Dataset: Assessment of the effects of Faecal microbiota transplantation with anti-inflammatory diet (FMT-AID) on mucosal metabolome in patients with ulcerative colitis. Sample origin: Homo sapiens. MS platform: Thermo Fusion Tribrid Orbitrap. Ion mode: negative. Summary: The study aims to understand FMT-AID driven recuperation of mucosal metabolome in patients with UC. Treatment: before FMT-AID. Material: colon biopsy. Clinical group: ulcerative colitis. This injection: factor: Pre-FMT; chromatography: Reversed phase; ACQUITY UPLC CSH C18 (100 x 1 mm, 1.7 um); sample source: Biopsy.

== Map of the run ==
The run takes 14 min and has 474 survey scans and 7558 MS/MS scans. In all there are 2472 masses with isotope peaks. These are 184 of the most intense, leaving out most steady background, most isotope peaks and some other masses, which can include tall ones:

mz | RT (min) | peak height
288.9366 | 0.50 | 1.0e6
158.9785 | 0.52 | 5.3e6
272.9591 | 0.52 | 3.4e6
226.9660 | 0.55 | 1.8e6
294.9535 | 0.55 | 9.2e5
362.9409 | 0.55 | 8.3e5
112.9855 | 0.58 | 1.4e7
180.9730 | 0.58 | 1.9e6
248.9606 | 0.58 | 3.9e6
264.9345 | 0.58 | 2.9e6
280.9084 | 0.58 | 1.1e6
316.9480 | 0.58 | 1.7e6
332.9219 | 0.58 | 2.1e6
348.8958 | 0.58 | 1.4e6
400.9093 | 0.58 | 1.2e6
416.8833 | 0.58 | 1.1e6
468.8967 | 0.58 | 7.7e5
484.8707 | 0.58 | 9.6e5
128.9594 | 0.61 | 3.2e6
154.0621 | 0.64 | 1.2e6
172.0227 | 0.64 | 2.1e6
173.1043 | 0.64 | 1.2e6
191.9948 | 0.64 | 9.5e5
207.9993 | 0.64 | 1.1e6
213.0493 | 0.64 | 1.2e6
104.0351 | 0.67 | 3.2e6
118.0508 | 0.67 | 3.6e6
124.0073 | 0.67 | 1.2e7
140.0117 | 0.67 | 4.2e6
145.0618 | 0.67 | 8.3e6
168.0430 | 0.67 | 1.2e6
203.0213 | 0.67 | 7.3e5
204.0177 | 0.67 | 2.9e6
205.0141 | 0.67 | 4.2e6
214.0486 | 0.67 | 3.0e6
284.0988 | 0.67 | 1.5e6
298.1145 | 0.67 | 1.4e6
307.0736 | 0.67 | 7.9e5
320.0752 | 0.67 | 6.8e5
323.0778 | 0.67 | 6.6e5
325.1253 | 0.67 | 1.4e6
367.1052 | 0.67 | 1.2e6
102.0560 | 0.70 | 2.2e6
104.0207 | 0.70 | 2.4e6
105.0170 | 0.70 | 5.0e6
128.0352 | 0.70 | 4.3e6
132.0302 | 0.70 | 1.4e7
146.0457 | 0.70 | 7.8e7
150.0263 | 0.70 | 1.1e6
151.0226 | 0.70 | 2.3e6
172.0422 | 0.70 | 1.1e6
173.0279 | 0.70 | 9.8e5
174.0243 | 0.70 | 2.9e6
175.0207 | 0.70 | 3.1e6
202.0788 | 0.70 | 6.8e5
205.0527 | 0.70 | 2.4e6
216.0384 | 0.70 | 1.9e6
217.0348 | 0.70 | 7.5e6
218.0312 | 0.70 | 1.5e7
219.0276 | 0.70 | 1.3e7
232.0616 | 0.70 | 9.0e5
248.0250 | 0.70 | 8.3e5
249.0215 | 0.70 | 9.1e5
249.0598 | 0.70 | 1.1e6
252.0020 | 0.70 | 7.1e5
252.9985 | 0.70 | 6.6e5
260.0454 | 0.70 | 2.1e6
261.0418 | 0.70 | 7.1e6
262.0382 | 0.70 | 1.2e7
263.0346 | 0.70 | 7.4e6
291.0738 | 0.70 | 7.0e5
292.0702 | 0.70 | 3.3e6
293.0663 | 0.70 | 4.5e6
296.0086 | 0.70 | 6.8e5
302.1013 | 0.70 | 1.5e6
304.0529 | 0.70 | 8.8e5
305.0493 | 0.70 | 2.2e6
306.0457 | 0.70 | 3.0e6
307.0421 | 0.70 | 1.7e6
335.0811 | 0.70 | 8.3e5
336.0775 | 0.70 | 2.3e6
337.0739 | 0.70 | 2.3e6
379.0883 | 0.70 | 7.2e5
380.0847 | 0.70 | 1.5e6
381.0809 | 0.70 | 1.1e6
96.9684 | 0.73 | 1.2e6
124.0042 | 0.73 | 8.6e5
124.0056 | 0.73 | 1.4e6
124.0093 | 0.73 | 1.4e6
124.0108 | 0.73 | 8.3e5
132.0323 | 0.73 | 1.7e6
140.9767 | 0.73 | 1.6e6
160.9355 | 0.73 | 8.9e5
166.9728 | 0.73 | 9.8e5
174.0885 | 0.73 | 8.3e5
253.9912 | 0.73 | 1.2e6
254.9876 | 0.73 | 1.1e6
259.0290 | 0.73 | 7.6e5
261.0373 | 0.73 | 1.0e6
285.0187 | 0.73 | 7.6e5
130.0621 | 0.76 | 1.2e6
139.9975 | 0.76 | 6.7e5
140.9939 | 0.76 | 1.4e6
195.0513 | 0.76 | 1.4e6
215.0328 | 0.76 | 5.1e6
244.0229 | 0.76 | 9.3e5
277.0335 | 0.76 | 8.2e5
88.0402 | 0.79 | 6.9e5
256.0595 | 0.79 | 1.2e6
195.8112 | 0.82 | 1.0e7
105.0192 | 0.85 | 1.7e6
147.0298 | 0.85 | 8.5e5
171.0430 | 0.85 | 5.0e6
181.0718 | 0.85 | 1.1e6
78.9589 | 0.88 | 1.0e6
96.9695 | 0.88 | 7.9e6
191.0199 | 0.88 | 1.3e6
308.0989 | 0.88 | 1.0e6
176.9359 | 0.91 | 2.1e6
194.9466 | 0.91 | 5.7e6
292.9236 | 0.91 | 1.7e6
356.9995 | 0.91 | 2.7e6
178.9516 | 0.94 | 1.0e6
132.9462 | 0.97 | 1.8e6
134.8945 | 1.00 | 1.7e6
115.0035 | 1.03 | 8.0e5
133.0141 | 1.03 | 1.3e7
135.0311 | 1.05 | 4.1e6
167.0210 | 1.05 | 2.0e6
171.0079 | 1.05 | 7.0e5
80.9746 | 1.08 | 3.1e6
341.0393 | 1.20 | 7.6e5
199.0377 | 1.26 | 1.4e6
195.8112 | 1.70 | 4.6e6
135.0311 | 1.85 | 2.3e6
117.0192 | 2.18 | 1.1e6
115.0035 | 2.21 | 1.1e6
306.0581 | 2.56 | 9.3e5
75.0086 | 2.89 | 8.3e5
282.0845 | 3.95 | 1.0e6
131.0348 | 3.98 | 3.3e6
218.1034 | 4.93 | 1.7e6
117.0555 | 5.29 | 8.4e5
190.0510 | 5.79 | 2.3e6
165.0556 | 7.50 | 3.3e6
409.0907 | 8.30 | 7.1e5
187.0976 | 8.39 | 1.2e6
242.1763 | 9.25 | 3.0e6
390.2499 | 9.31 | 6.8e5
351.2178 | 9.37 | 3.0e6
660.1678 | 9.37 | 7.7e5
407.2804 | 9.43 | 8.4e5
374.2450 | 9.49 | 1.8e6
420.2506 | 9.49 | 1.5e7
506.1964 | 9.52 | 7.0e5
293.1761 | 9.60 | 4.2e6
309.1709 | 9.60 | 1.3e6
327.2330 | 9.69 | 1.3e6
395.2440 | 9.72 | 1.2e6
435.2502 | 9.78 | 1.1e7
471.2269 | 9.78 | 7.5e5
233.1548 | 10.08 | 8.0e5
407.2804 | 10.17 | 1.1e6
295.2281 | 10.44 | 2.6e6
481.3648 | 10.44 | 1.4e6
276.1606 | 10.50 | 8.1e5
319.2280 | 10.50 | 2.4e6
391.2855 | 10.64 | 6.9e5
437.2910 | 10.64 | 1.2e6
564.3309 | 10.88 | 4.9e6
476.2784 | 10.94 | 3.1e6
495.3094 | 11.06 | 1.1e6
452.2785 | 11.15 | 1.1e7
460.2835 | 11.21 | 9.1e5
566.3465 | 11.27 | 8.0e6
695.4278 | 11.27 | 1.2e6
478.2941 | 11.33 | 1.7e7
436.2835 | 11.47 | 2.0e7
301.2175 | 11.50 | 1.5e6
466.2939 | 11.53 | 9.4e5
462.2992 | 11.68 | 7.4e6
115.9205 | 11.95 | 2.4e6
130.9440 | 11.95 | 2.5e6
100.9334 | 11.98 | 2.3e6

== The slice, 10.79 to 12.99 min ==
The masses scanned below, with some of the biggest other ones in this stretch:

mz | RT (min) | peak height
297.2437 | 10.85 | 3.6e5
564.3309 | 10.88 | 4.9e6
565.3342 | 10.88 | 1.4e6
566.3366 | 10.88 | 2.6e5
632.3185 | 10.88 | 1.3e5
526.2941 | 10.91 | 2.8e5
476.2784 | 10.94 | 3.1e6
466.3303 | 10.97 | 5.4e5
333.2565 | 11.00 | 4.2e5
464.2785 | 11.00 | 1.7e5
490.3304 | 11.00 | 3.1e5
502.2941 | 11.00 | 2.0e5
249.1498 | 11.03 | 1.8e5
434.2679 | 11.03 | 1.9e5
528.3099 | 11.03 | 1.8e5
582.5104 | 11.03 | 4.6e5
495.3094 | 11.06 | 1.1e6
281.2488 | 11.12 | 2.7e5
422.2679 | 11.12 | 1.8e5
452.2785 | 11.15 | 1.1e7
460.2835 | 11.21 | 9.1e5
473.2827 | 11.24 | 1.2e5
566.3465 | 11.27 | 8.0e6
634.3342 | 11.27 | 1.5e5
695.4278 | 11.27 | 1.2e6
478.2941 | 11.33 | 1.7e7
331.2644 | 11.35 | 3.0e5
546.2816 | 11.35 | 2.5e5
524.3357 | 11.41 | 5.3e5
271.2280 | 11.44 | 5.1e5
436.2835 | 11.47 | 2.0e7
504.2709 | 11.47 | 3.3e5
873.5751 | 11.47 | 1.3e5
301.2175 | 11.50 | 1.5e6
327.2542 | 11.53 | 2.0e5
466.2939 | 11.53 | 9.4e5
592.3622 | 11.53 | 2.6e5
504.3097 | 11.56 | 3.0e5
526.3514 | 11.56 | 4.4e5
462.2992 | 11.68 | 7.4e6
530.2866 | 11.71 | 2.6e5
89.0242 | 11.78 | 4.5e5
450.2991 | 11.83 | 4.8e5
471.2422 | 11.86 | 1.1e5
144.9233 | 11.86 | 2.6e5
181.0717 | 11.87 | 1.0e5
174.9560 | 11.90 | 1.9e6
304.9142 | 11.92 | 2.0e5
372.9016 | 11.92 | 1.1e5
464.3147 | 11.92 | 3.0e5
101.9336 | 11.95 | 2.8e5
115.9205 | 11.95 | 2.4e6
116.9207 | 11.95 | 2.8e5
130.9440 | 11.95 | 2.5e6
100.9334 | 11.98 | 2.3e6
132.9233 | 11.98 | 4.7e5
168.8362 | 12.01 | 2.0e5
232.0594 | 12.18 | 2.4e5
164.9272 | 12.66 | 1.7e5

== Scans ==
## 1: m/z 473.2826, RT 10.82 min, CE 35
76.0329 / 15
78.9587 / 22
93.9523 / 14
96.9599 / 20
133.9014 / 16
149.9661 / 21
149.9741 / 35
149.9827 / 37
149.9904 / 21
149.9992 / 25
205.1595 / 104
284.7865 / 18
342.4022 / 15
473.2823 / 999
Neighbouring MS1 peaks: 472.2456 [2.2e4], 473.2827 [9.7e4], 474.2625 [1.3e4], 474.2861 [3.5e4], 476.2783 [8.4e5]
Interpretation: Tentative composition C28H42O4P-. This scan alone may not settle the call.

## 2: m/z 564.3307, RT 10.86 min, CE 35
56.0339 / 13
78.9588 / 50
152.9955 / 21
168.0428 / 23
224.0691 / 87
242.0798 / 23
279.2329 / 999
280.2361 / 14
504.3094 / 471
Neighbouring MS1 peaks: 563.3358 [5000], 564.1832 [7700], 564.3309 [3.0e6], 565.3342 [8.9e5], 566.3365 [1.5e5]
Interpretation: LPC 18:2, C26H50NO7P, [M+HCOO]-; lysophosphatidylcholine by its class-specific fragments. Double-bond position and branching are not determined.
Peaks:
  m/z 504.3094 C25H47NO7P- (C2H4O2 lost)
  m/z 279.2329 C18H31O2-
  m/z 224.0691 C7H15NO5P-
  m/z 78.9588 O3P-

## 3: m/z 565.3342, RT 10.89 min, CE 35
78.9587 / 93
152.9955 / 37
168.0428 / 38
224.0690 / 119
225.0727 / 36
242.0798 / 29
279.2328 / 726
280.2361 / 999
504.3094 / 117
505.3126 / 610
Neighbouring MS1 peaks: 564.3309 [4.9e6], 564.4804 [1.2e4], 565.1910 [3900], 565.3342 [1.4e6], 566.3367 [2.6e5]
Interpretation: Ion formula C27H51NO9P-; adduct and structure open. The selected precursor is its M+1 isotope peak.

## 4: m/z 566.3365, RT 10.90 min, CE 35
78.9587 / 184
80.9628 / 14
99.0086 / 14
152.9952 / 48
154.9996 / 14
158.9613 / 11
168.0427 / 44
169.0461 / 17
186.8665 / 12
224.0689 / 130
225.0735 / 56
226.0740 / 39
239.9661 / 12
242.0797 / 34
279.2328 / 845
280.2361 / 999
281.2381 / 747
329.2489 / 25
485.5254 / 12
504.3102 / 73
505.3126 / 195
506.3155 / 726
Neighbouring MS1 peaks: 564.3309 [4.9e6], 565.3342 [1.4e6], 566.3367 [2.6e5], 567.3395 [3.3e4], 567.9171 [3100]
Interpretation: Ion formula C27H51NO9P-; adduct and structure open. The selected precursor is its M+2 isotope peak.

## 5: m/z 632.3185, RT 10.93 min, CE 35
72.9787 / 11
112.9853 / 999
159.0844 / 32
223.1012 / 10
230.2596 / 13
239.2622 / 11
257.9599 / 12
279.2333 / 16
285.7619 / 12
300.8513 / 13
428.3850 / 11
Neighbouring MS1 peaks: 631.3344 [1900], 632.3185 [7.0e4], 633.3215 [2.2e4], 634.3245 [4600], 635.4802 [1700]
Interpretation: Elutes with scan 2, and the two masses fit one molecule, C26H50NO7P, as [M+HCOO]- there and [M+HCOO+HCOONa]- here. The ion is then C28H52NNaO11P-.
Peaks:
  m/z 112.9853 C2H2NaO4-

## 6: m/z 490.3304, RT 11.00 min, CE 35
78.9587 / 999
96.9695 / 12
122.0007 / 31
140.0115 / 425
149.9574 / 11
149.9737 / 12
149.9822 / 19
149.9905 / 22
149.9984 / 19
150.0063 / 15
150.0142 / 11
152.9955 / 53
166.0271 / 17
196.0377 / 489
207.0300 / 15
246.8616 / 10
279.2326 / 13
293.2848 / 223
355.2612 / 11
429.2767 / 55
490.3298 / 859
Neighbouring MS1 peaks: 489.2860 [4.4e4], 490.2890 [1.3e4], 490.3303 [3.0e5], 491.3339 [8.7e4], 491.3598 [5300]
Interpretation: Ion formula C25H49NO6P-; adduct and structure open.
Peaks:
  m/z 490.3298 precursor
  m/z 429.2767 C23H42O5P- (C2H7NO lost)
  m/z 293.2848 C20H37O- (C5H12NO5P lost)
  m/z 196.0377 C5H11NO5P-
  m/z 152.9955 C3H6O5P-
  m/z 140.0115 C2H7NO4P-
  m/z 78.9587 O3P-

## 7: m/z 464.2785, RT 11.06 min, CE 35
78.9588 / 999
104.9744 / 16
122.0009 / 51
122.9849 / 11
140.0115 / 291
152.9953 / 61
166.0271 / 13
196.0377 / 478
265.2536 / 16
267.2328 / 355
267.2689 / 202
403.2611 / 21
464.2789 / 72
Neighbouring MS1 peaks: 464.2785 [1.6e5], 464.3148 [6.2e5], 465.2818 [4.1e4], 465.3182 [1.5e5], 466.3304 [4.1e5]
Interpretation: Ion formula C22H43NO7P-; adduct and structure open.
Peaks:
  m/z 464.2789 precursor
  m/z 267.2689 C18H35O- (C4H8NO6P lost)
  m/z 267.2328 C17H31O2- (C5H12NO5P lost)
  m/z 196.0377 C5H11NO5P-
  m/z 152.9953 C3H6O5P-
  m/z 140.0115 C2H7NO4P-
  m/z 122.0009 C2H5NO3P-
  m/z 78.9588 O3P-

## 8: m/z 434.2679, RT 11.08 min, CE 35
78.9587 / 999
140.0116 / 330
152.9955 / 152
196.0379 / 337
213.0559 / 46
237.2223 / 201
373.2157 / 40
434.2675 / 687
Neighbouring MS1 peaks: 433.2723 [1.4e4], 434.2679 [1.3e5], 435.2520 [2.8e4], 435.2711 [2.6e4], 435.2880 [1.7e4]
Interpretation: Ion formula C21H41NO6P-; adduct and structure open. Likely class: Glycerophospholipids.
Peaks:
  m/z 434.2675 precursor
  m/z 237.2223 C16H29O- (C5H12NO5P lost)
  m/z 196.0379 C5H11NO5P-
  m/z 152.9955 C3H6O5P-
  m/z 140.0116 C2H7NO4P-
  m/z 78.9587 O3P-

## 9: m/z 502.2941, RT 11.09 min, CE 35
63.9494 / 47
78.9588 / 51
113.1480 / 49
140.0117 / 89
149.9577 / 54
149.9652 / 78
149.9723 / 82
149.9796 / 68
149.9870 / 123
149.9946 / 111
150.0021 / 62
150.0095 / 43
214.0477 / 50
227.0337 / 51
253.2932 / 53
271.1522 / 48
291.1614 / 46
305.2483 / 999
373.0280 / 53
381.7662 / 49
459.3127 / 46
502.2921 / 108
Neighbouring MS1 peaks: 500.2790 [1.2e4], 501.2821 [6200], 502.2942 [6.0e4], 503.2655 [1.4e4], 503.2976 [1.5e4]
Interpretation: Lipid: LPE 20:3 (C25H46NO7P, [M-H]-). Double-bond position and branching are not determined.
Peaks:
  m/z 502.2921 precursor
  m/z 305.2483 C20H33O2- (C5H12NO5P lost)
  m/z 227.0337 C13H7O4-
  m/z 214.0477 C5H13NO6P-
  m/z 140.0117 C2H7NO4P-
  m/z 78.9588 O3P-

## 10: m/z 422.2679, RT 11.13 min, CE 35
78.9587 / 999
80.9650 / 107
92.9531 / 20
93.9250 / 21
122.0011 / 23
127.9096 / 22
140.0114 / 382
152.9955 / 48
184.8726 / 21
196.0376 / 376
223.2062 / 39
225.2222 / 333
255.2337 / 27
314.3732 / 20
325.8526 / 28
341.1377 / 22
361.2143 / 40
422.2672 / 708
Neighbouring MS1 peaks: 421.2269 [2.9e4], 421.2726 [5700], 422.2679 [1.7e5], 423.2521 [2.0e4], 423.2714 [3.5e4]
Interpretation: Ion formula C20H41NO6P-; adduct and structure open.
Peaks:
  m/z 422.2672 precursor
  m/z 361.2143 C18H34O5P- (C2H7NO lost)
  m/z 225.2222 C15H29O- (C5H12NO5P lost)
  m/z 196.0376 C5H11NO5P-
  m/z 152.9955 C3H6O5P-
  m/z 140.0114 C2H7NO4P-
  m/z 78.9587 O3P-

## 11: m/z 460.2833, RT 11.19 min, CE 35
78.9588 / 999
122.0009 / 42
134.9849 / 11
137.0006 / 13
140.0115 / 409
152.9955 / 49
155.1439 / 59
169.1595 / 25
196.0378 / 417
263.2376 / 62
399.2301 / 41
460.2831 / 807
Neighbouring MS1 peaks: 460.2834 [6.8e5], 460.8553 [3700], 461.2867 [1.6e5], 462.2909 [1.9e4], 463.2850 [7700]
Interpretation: Ion formula C23H43NO6P-; adduct and structure open.
Peaks:
  m/z 460.2831 precursor
  m/z 399.2301 C21H36O5P- (C2H7NO lost)
  m/z 263.2376 C18H31O- (C5H12NO5P lost)
  m/z 196.0378 C5H11NO5P-
  m/z 155.1439 C10H19O-
  m/z 152.9955 C3H6O5P-
  m/z 140.0115 C2H7NO4P-
  m/z 122.0009 C2H5NO3P-
  m/z 78.9588 O3P-

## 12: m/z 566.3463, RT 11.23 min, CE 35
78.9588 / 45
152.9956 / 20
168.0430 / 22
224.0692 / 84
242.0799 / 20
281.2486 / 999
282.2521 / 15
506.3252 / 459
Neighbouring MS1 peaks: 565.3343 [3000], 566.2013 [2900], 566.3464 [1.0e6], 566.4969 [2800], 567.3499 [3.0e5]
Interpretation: lysophosphatidylcholine; LPC 18:1; C26H52NO7P; [M+HCOO]-. Double-bond position and branching are not determined.
Peaks:
  m/z 506.3252 C25H49NO7P- (C2H4O2 lost)
  m/z 281.2486 C18H33O2-
  m/z 224.0692 C7H15NO5P-
  m/z 78.9588 O3P-

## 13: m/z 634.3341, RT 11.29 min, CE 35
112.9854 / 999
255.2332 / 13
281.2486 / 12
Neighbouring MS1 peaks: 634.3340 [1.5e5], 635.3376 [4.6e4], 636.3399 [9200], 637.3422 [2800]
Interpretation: Comes out with scan 12, and the two masses fit one molecule, C26H52NO7P, as [M+HCOO]- there and [M+HCOO+HCOONa]- here. That would make the ion C28H54NNaO11P-.
Peaks:
  m/z 112.9854 C2H2NaO4-

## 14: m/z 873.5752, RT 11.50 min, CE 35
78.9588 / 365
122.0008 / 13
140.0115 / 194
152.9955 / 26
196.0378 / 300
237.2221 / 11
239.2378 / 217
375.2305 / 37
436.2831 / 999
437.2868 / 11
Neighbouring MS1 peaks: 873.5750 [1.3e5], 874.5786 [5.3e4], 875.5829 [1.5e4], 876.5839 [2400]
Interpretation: Ion formula C42H87N2O12P2-; adduct and structure open.
Peaks:
  m/z 436.2831 C21H43NO6P-
  m/z 239.2378 C16H31O-
  m/z 196.0378 C5H11NO5P-
  m/z 140.0115 C2H7NO4P-
  m/z 78.9588 O3P-

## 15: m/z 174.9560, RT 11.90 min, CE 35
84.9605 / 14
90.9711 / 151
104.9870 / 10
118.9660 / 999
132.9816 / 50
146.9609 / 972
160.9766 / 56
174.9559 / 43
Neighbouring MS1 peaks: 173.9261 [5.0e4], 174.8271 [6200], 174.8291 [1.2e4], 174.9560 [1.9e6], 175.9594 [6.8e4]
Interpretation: Likely calcium adduct ion: CaC3H3O6-.

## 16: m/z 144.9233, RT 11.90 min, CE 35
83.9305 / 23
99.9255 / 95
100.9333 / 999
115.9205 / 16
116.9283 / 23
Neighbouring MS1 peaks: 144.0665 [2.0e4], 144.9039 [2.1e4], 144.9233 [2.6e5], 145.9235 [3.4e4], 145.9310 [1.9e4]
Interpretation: Likely inorganic or metal-containing ion.

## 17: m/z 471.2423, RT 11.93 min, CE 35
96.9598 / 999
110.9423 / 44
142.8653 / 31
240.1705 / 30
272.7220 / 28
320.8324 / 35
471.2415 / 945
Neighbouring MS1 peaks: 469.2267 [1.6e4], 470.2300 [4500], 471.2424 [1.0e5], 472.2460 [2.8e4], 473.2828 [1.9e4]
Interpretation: C24H39O7S-; most likely C24H40O7S as [M-H]-. No structure assigned.
Ranked candidates for C24H40O7S [M-H]-:
  0.20 Ursodeoxycholic acid 3-sulfate, CC(CCC(=O)O)C1CCC2C3C(O)CC4CC(OS(=O)(=O)O)CCC4(C)C3CCC12C
  0.07 Chenodeoxycholic acid sulfate, CC(CCC(=O)O)C1CCC2C3C(OS(=O)(=O)O)CC4CC(O)CCC4(C)C3CCC12C
  0.06 CC(CCC(=O)O)C1CCC2C3CCC4CC(OS(=O)(=O)O)CCC4(C)C3CC(O)C12C
  0.06 deoxycholic acid sulfate, CC(CCC(=O)OS(=O)(=O)O)C1CCC2C3C(O)CC4CCCCC4(C)C3CC(O)C12C
  0.06 3-Ketopetromyzonol sulfate, CC(CCCOS(=O)(=O)O)C1CCC2C3C(O)CC4CC(=O)CCC4(C)C3CC(O)C12C
  0.55 other
Peaks:
  m/z 471.2415 precursor
  m/z 96.9598 HO4S-

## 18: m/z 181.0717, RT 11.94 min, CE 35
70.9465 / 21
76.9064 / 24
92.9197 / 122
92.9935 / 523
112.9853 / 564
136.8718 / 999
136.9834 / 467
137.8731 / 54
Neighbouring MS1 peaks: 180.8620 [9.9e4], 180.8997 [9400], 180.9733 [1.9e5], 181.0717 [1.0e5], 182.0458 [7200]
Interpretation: Tentative composition C6H13O6-. Much of the strong signal is not assigned to this ion. The spectrum may be mixed.

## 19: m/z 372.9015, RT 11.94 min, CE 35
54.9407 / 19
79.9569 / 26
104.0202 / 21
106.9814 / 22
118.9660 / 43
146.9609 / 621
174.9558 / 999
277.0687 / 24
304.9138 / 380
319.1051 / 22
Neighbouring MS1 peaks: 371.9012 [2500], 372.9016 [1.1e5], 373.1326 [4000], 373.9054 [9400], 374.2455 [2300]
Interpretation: Likely inorganic or metal-containing ion.

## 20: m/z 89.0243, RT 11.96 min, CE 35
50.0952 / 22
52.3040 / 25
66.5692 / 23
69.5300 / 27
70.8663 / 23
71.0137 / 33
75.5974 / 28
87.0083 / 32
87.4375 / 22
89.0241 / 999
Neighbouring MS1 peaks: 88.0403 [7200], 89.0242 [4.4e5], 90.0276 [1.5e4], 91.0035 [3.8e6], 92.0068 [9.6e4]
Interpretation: C3H5O3-; most likely C3H6O3 as [M-H]-. No structure assigned.

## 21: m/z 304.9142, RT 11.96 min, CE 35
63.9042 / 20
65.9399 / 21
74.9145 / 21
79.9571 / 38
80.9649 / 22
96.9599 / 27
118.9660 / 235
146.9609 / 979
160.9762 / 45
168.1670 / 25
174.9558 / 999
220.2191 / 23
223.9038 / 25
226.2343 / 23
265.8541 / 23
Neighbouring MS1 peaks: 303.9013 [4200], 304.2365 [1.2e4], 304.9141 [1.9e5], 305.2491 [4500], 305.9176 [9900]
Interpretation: Likely inorganic or metal-containing ion.

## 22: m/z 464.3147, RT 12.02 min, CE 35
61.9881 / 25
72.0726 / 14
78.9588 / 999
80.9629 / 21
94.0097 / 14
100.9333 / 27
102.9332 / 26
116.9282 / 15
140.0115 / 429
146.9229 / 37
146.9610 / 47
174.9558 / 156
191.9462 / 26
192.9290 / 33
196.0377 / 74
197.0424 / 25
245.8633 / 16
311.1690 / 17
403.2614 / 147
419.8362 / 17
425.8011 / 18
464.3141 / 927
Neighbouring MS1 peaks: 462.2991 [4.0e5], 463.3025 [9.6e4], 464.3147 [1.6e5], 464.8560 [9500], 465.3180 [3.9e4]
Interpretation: Tentatively the lipid LPE O-18:1 (C23H48NO6P, [M-H]-). This scan alone may not settle the call.
Peaks:
  m/z 464.3141 precursor
  m/z 403.2614 C21H40O5P- (C2H7NO lost)
  m/z 196.0377 C5H11NO5P-
  m/z 140.0115 C2H7NO4P-
  m/z 78.9588 O3P-

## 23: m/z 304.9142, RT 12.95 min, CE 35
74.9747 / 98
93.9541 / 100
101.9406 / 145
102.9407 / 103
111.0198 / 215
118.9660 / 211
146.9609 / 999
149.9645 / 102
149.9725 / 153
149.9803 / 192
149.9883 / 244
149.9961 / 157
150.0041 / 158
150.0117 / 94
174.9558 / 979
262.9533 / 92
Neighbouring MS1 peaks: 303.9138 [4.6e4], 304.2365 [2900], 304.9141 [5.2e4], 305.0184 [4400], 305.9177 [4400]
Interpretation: Likely inorganic or metal-containing ion.

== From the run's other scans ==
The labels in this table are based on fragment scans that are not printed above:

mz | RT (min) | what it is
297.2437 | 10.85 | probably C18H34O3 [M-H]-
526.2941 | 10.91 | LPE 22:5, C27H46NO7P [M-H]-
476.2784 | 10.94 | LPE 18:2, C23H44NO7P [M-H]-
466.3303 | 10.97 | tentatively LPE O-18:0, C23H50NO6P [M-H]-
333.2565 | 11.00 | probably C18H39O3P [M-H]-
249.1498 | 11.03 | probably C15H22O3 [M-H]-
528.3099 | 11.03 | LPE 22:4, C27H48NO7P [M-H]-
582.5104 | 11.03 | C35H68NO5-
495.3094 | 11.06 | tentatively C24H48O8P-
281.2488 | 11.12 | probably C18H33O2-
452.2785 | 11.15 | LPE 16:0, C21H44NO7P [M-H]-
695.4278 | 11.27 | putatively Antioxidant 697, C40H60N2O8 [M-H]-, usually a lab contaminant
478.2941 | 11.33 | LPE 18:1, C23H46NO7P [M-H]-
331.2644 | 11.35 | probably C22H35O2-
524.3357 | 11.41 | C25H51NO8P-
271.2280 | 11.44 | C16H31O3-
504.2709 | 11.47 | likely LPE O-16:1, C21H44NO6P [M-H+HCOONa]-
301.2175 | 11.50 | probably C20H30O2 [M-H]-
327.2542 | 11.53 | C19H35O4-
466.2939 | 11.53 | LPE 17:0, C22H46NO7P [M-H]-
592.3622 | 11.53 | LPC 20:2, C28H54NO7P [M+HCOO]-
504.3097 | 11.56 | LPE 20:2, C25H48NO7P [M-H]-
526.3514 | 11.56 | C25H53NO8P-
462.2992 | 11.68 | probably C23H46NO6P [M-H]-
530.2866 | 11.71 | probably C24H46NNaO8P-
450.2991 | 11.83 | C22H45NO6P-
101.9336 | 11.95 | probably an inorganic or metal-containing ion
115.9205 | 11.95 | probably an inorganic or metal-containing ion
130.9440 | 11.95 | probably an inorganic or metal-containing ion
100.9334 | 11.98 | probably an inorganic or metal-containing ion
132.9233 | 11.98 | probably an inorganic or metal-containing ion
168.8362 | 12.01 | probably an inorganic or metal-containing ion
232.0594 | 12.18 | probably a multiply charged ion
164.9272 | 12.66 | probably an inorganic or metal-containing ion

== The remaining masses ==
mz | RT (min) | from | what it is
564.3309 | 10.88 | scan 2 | LPC 18:2, C26H50NO7P [M+HCOO]-
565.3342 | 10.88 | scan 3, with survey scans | probably an isotope peak of 564.3309
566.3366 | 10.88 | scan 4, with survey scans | probably an isotope peak of 564.3309
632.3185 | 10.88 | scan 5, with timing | probably [M+HCOO+HCOONa]- of the molecule that gives 564.3309 (LPC 18:2)
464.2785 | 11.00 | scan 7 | C22H43NO7P-
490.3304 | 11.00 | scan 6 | C25H49NO6P-
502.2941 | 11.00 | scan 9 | LPE 20:3, C25H46NO7P [M-H]-
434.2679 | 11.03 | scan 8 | C21H41NO6P-
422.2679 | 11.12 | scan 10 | C20H41NO6P-
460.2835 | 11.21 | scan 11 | C23H43NO6P-
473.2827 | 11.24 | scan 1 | tentatively C28H42O4P-
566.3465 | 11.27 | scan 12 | LPC 18:1, C26H52NO7P [M+HCOO]-
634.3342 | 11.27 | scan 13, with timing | probably [M+HCOO+HCOONa]- of the molecule that gives 566.3465 (LPC 18:1)
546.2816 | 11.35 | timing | probably [M-H+HCOONa]- of the molecule that gives 478.2941 (LPE 18:1)
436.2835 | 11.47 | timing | probably [M-H]- of the molecule that gives 504.2709 (likely LPE O-16:1)
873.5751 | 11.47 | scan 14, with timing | probably [2M-H]- of the molecule that gives 504.2709 (likely LPE O-16:1)
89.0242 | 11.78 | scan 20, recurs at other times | probably C3H6O3 [M-H]- (perhaps background, or a peak's tail)
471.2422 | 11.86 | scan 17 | probably C24H40O7S [M-H]-
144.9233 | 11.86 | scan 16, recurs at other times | probably an inorganic or metal-containing ion (perhaps background, or a peak's tail)
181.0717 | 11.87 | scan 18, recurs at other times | tentatively C6H13O6- (the spectrum may be mixed) (perhaps background, or a peak's tail)
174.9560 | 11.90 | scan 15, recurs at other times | probably a calcium adduct ion (perhaps background, or a peak's tail)
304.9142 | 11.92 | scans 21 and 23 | probably an inorganic or metal-containing ion
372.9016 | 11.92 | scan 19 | probably an inorganic or metal-containing ion
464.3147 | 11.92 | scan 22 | tentatively LPE O-18:1, C23H48NO6P [M-H]-
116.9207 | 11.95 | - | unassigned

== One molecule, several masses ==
- At 10.88 min, 2 masses probably come from one molecule, LPC 18:2 (C26H50NO7P): 564.3309 [M+HCOO]- and 632.3185 [M+HCOO+HCOONa]-.
- At 11.27 min, 2 masses probably come from one molecule, LPC 18:1 (C26H52NO7P): 566.3465 [M+HCOO]- and 634.3342 [M+HCOO+HCOONa]-.
- At 11.33 min, 2 masses probably come from one molecule, LPE 18:1 (C23H46NO7P): 478.2941 [M-H]- and 546.2816 [M-H+HCOONa]-.
- At 11.47 min, 3 masses probably come from one molecule, likely LPE O-16:1 (C21H44NO6P): 504.2709 [M-H+HCOONa]-, 436.2835 [M-H]- and 873.5751 [2M-H]-.